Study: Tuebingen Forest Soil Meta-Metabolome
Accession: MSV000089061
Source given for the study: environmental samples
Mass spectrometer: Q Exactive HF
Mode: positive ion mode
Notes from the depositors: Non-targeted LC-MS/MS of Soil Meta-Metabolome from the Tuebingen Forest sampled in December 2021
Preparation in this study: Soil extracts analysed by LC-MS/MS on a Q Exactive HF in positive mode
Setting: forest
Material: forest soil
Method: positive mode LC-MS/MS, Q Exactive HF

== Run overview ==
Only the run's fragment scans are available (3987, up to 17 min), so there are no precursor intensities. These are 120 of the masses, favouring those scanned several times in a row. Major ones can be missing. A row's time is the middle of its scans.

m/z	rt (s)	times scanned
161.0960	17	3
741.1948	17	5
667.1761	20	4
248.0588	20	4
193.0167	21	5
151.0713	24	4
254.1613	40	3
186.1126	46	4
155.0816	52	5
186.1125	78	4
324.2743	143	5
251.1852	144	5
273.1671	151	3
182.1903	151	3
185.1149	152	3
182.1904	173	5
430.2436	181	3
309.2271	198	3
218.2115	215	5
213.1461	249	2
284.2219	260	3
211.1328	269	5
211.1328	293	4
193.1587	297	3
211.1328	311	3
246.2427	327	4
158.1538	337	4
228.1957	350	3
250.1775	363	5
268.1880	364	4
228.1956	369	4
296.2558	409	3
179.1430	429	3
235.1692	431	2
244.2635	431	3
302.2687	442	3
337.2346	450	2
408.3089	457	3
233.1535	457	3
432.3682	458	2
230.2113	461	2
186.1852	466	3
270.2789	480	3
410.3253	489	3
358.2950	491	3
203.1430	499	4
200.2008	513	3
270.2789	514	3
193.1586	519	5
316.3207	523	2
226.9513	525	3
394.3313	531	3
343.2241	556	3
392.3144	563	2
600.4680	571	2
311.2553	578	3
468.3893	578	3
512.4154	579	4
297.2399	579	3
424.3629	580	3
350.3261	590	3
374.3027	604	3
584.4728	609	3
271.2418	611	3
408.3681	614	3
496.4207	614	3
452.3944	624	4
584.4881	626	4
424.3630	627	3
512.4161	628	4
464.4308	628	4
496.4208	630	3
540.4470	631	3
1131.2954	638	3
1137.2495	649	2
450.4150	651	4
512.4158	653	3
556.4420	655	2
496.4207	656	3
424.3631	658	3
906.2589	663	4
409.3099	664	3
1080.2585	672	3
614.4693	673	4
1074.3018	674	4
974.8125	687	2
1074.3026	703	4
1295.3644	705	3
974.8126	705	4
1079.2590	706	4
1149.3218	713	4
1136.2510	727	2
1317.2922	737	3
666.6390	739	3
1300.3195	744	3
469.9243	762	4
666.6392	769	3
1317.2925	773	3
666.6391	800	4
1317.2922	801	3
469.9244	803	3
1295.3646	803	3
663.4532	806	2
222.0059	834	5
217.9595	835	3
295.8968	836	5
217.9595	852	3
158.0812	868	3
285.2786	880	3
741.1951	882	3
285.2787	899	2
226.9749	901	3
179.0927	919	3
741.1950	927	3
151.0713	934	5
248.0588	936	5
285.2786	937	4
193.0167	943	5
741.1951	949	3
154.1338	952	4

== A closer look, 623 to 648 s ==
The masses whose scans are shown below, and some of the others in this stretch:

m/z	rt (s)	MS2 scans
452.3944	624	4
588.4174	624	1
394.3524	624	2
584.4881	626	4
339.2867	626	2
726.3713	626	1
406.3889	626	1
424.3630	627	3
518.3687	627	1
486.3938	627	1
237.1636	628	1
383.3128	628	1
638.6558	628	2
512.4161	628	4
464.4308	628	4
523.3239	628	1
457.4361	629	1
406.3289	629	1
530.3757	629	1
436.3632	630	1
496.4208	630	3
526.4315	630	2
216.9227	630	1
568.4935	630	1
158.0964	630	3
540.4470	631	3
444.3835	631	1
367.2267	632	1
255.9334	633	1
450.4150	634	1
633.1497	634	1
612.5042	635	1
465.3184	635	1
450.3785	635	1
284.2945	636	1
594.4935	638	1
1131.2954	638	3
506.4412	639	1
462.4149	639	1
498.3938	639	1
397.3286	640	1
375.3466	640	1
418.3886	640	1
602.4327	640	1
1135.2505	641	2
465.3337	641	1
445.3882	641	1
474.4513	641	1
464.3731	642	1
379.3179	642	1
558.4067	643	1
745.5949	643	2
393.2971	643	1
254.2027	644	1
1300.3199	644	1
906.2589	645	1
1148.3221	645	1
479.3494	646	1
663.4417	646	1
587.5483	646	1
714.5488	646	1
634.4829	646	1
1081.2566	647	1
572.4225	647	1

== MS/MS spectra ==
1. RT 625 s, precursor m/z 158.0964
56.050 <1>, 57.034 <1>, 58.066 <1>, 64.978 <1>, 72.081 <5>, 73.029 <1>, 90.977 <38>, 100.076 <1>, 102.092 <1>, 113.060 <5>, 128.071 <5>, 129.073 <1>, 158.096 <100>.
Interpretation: Tentative composition C11H12N+. May be an in-source fragment.

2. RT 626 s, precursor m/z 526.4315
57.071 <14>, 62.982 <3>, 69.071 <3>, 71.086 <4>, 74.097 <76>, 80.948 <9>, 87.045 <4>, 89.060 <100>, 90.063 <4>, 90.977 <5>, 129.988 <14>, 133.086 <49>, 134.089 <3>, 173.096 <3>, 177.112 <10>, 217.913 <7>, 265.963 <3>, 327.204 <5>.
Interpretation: Tentative composition C27H60NO8+. Likely class: Organooxygen compounds.
Annotated peaks:
- 57.071: C4H9+

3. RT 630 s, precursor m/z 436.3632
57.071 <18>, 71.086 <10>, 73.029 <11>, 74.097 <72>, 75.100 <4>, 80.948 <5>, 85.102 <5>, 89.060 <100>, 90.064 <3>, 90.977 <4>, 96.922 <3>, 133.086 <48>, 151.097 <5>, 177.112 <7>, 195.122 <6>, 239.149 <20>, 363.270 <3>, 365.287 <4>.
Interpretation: Tentative composition C23H50NO6+.
Annotated peaks:
- 57.071: C4H9+
- 71.086: C5H11+
- 73.029: C3H5O2+
- 74.097: C4H12N+
- 85.102: C6H13+
- 151.097: C6H15O4+
- 239.149: C10H23O6+

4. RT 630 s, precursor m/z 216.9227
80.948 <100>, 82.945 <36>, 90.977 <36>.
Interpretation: Reads as salt cluster ion (C2O2ClF3Na3+).

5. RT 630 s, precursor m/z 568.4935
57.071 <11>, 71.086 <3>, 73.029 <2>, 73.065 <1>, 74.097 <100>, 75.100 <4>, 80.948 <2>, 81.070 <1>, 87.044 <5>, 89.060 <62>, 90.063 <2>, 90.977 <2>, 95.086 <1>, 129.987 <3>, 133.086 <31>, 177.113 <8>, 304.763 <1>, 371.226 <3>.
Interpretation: Fragments with one fitting formula: 133.086 C6H13O3+, 89.060 C4H9O2+, 74.097 C4H12N+.

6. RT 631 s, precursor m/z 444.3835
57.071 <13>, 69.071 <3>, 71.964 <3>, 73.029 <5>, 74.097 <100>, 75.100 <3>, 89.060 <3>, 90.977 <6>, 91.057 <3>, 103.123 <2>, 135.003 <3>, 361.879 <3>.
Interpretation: Tentative composition C29H50NO2+.
Annotated peaks:
- 57.071: C4H9+
- 73.029: C3H5O2+
- 74.097: C4H12N+

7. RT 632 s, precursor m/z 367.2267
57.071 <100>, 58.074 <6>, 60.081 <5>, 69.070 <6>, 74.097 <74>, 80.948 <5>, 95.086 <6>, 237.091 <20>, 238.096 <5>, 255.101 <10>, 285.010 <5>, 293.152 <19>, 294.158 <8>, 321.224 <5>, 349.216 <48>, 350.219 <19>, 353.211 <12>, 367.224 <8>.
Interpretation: C24H31O3+; most likely C24H30O3 as [M+H]+. No structure assigned.
Annotated peaks:
- 57.071: C4H9+
- 69.070: C5H9+
- 95.086: C7H11+
- 237.091: C16H13O2+
- 349.216: C24H29O2+ (loss of H2O)
- 367.224: precursor

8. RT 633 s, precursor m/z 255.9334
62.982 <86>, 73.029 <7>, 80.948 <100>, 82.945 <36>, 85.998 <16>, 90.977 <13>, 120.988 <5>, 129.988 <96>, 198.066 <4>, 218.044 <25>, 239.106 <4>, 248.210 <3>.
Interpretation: Likely inorganic or metal-containing ion.

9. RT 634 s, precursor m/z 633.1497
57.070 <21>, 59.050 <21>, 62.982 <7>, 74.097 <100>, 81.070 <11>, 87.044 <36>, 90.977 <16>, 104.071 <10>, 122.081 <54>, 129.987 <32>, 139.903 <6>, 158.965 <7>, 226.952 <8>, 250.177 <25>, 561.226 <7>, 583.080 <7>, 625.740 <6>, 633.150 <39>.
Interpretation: Fragments with one fitting formula: 122.081 C4H12NO3+, 104.071 C4H10NO2+, 87.044 C4H7O2+, 81.070 C6H9+, 74.097 C4H12N+, 59.050 C3H7O+, 57.070 C4H9+.

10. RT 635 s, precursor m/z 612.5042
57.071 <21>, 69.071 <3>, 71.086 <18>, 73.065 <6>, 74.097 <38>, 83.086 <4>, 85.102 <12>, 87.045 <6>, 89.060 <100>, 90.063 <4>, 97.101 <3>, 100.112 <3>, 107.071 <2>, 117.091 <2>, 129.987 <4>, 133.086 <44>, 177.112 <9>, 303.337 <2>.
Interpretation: The ion is C32H70NO9+.
Annotated peaks:
- 57.071: C4H9+
- 71.086: C5H11+
- 73.065: C4H9O+
- 85.102: C6H13+
- 87.045: C4H7O2+

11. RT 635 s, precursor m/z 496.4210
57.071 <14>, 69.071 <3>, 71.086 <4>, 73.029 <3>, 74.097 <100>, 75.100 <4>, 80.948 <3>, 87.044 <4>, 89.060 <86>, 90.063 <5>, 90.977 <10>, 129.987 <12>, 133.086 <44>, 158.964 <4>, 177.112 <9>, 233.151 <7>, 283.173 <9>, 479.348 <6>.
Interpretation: The ion is C26H58NO7+.
Annotated peaks:
- 57.071: C4H9+
- 71.086: C5H11+

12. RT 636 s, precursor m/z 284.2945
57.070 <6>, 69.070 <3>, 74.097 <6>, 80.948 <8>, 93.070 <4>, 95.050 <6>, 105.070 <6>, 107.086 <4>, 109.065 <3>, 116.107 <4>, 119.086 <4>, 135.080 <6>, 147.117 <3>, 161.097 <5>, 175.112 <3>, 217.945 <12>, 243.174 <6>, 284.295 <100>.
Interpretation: Tentative composition C18H38NO+. May be an in-source fragment.

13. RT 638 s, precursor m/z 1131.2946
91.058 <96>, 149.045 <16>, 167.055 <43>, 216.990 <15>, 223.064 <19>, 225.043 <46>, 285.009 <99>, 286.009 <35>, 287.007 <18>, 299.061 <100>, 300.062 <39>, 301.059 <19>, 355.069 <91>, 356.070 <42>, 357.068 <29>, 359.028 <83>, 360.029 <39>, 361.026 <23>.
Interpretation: Likely siloxane background ion.

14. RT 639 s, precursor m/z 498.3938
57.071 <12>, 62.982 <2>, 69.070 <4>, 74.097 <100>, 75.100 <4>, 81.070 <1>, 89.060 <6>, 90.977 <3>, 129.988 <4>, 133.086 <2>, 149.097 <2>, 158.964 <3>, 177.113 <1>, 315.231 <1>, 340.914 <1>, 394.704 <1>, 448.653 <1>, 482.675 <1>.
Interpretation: Tentative composition C32H52NO3+.
Annotated peaks:
- 57.071: C4H9+
- 74.097: C4H12N+

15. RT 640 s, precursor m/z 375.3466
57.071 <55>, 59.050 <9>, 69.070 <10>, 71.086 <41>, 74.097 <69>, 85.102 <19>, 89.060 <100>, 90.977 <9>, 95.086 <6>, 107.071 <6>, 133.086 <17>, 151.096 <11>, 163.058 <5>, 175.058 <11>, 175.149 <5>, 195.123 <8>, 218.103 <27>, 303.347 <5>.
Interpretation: Tentatively 1-[2-[2-(2-butoxyethoxy)ethoxy]ethoxy]dodecane, CCCCCCCCCCCCOCCOCCOCCOCCCC or a related isomer (C22H46O4, [M+H]+).
Annotated peaks:
- 57.071: C4H9+
- 59.050: C3H7O+
- 69.070: C5H9+
- 71.086: C5H11+
- 85.102: C6H13+
- 95.086: C7H11+
- 107.071: C4H11O3+
- 151.096: C6H15O4+
- 175.149: C13H19+

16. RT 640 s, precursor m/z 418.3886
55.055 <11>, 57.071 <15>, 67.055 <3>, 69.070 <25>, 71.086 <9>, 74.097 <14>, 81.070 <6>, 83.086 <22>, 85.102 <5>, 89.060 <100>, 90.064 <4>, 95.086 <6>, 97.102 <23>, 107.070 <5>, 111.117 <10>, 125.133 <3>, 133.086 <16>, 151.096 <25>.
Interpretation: C24H52NO4+; most likely C24H48O4 as [M+NH4]+. No structure assigned.
Ranked candidates for C24H48O4 [M+NH4]+:
- 0.44 2-[2-[2-[(Z)-octadec-9-enoxy]ethoxy]ethoxy]ethanol, CCCCCCCCC=CCCCCCCCCOCCOCCOCCO
- 0.56 not listed
Annotated peaks:
- 55.055: C4H7+
- 57.071: C4H9+
- 69.070: C5H9+
- 71.086: C5H11+
- 81.070: C6H9+
- 83.086: C6H11+
- 85.102: C6H13+
- 95.086: C7H11+
- 97.102: C7H13+
- 107.070: C4H11O3+
- 111.117: C8H15+
- 151.096: C6H15O4+

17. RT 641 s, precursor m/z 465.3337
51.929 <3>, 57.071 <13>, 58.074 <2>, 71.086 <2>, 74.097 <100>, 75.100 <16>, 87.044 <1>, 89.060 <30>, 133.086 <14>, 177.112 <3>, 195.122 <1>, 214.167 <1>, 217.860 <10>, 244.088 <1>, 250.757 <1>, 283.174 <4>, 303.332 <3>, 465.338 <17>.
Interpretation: Tentative composition C26H50KO4+. This ion alone may not settle the call. Some main peaks are unassigned, so the spectrum may be mixed.

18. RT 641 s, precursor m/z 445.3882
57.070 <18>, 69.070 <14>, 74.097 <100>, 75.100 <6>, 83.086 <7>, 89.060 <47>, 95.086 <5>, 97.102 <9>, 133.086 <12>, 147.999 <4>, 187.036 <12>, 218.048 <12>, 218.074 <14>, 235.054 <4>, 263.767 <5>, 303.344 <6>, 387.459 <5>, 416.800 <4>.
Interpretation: Tentative composition C26H53O5+. This ion alone may not settle the call. Some main peaks are unassigned, so the spectrum may be mixed.

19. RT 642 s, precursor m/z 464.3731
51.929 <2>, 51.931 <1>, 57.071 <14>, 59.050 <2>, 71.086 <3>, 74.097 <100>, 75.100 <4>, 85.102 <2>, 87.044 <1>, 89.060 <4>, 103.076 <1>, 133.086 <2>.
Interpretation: Tentative composition C28H50NO4+.
Annotated peaks:
- 57.071: C4H9+

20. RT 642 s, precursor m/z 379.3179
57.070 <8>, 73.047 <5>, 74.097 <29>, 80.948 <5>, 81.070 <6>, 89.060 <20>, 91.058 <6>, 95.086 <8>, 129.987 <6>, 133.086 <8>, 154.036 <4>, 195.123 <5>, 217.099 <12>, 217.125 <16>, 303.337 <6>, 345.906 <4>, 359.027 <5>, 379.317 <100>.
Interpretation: Fragments with one fitting formula: 95.086 C7H11+, 89.060 C4H9O2+, 81.070 C6H9+, 74.097 C4H12N+, 57.070 C4H9+.

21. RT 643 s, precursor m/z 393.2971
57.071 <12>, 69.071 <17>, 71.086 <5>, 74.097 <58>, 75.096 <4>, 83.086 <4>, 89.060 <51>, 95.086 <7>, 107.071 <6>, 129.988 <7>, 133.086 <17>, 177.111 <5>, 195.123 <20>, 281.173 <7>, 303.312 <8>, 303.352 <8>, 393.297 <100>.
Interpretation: Tentative composition C22H42NaO4+. This spectrum alone may not be enough to confirm it.
Annotated peaks:
- 57.071: C4H9+
- 69.071: C5H9+
- 71.086: C5H11+
- 83.086: C6H11+
- 95.086: C7H11+
- 107.071: C4H11O3+
- 281.173: C14H26NaO4+
- 393.297: precursor

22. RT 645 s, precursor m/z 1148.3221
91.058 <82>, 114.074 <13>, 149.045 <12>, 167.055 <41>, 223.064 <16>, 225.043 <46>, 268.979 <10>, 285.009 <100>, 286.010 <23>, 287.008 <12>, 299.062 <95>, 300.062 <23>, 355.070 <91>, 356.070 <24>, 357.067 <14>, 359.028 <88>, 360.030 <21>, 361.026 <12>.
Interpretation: Likely siloxane background ion.

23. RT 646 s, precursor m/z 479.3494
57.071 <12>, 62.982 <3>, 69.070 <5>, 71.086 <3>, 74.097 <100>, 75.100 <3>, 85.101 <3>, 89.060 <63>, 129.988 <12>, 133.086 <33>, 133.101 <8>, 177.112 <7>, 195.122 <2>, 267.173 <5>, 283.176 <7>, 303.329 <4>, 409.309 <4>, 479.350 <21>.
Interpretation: Tentative composition C27H52KO4+. This ion alone may not settle the call.

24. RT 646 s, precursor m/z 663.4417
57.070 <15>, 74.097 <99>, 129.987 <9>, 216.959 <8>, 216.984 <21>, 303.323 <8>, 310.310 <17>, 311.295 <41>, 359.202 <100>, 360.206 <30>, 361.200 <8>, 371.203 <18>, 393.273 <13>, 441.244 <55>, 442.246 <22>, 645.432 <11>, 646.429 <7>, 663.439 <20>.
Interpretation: Fragments with one fitting formula: 74.097 C4H12N+, 57.070 C4H9+.

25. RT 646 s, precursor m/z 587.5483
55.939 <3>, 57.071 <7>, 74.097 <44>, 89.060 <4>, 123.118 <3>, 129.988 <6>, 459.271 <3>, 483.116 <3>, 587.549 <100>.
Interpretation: Fragments with one fitting formula: 123.118 C9H15+, 89.060 C4H9O2+, 74.097 C4H12N+.

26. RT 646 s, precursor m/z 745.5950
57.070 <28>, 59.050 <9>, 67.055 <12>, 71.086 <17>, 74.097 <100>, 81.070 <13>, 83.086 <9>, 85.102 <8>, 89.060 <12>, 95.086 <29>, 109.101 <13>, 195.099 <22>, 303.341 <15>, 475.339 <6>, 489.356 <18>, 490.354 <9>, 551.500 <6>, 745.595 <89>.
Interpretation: Fragments with one fitting formula: 109.101 C8H13+, 95.086 C7H11+, 89.060 C4H9O2+, 85.102 C6H13+, 83.086 C6H11+, 81.070 C6H9+, 74.097 C4H12N+, 71.086 C5H11+, 67.055 C5H7+, 57.070 C4H9+.

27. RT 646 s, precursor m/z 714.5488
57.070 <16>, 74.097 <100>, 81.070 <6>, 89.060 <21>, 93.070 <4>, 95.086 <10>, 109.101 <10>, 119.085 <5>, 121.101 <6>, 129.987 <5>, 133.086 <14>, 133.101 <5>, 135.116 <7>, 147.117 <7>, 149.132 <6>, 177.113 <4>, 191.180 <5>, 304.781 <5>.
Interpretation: Fragments with one fitting formula: 147.117 C11H15+, 133.086 C6H13O3+, 121.101 C9H13+, 109.101 C8H13+, 95.086 C7H11+, 89.060 C4H9O2+, 81.070 C6H9+, 74.097 C4H12N+, 57.070 C4H9+. Formula candidates: C38H77NNaO9+ 0.11.

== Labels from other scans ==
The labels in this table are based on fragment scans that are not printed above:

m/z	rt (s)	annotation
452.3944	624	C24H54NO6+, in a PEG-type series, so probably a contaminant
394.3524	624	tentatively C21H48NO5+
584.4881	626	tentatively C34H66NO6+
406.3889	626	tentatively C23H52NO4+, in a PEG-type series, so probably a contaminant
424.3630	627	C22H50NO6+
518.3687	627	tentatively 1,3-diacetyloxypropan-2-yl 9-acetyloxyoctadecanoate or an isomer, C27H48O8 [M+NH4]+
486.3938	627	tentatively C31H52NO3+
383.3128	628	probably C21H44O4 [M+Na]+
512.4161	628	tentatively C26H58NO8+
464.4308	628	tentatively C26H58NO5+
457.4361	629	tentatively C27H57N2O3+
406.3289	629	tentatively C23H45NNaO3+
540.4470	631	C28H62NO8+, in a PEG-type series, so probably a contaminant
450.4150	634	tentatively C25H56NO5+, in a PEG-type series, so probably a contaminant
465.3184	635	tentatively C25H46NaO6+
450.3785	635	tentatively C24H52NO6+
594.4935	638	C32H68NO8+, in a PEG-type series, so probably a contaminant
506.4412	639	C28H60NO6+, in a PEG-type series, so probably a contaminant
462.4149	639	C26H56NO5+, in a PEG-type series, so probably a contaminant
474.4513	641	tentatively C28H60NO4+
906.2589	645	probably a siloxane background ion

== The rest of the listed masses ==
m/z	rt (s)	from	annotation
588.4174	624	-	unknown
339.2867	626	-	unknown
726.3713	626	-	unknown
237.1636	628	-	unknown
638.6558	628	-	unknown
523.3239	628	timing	probably [M+Na]+ of the molecule that gives 518.3687 (C27H48O8)
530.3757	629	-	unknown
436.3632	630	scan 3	tentatively C23H50NO6+
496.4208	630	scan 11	C26H58NO7+, in a PEG-type series, so probably a contaminant
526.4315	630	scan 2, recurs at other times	tentatively C27H60NO8+ (perhaps background, or a peak's tail)
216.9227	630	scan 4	probably a salt cluster ion
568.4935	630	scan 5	unknown
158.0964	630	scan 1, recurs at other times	tentatively C11H12N+ (perhaps background, or a peak's tail)
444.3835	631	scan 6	tentatively C29H50NO2+
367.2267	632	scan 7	probably C24H30O3 [M+H]+
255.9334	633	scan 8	probably an inorganic or metal-containing ion
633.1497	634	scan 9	unknown
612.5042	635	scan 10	C32H70NO9+, in a PEG-type series, so probably a contaminant
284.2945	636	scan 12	tentatively C18H38NO+
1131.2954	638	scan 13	probably a siloxane background ion
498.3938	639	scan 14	tentatively C32H52NO3+
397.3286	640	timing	probably [M+Na]+ of the molecule that gives 375.3466 (C22H46O4), usually a lab contaminant
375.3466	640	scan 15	tentatively 1-[2-[2-(2-butoxyethoxy)ethoxy]ethoxy]dodecane or an isomer, C22H46O4 [M+H]+, usually a lab contaminant
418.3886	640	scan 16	probably C24H48O4 [M+NH4]+, in a PEG-type series, so probably a contaminant
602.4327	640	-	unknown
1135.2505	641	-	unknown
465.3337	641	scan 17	tentatively C26H50KO4+ (the spectrum may be mixed)
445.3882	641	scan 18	tentatively C26H53O5+ (the spectrum may be mixed)
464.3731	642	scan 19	tentatively C28H50NO4+
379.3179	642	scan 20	unknown
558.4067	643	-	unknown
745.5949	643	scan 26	unknown
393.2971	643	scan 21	tentatively C22H42NaO4+
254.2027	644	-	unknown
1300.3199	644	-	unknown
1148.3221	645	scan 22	probably a siloxane background ion
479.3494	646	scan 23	tentatively C27H52KO4+
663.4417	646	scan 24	unknown
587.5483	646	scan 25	unknown
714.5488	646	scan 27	unknown
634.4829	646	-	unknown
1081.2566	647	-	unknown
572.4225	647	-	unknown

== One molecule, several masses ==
- At 627 s, 2 masses probably come from one molecule, tentatively 1,3-diacetyloxypropan-2-yl 9-acetyloxyoctadecanoate or an isomer (C27H48O8): 518.3687 [M+NH4]+ and 523.3239 [M+Na]+.
- At 640 s, 2 masses probably come from one molecule, tentatively 1-[2-[2-(2-butoxyethoxy)ethoxy]ethoxy]dodecane or an isomer (C22H46O4), usually a lab contaminant: 375.3466 [M+H]+ and 397.3286 [M+Na]+.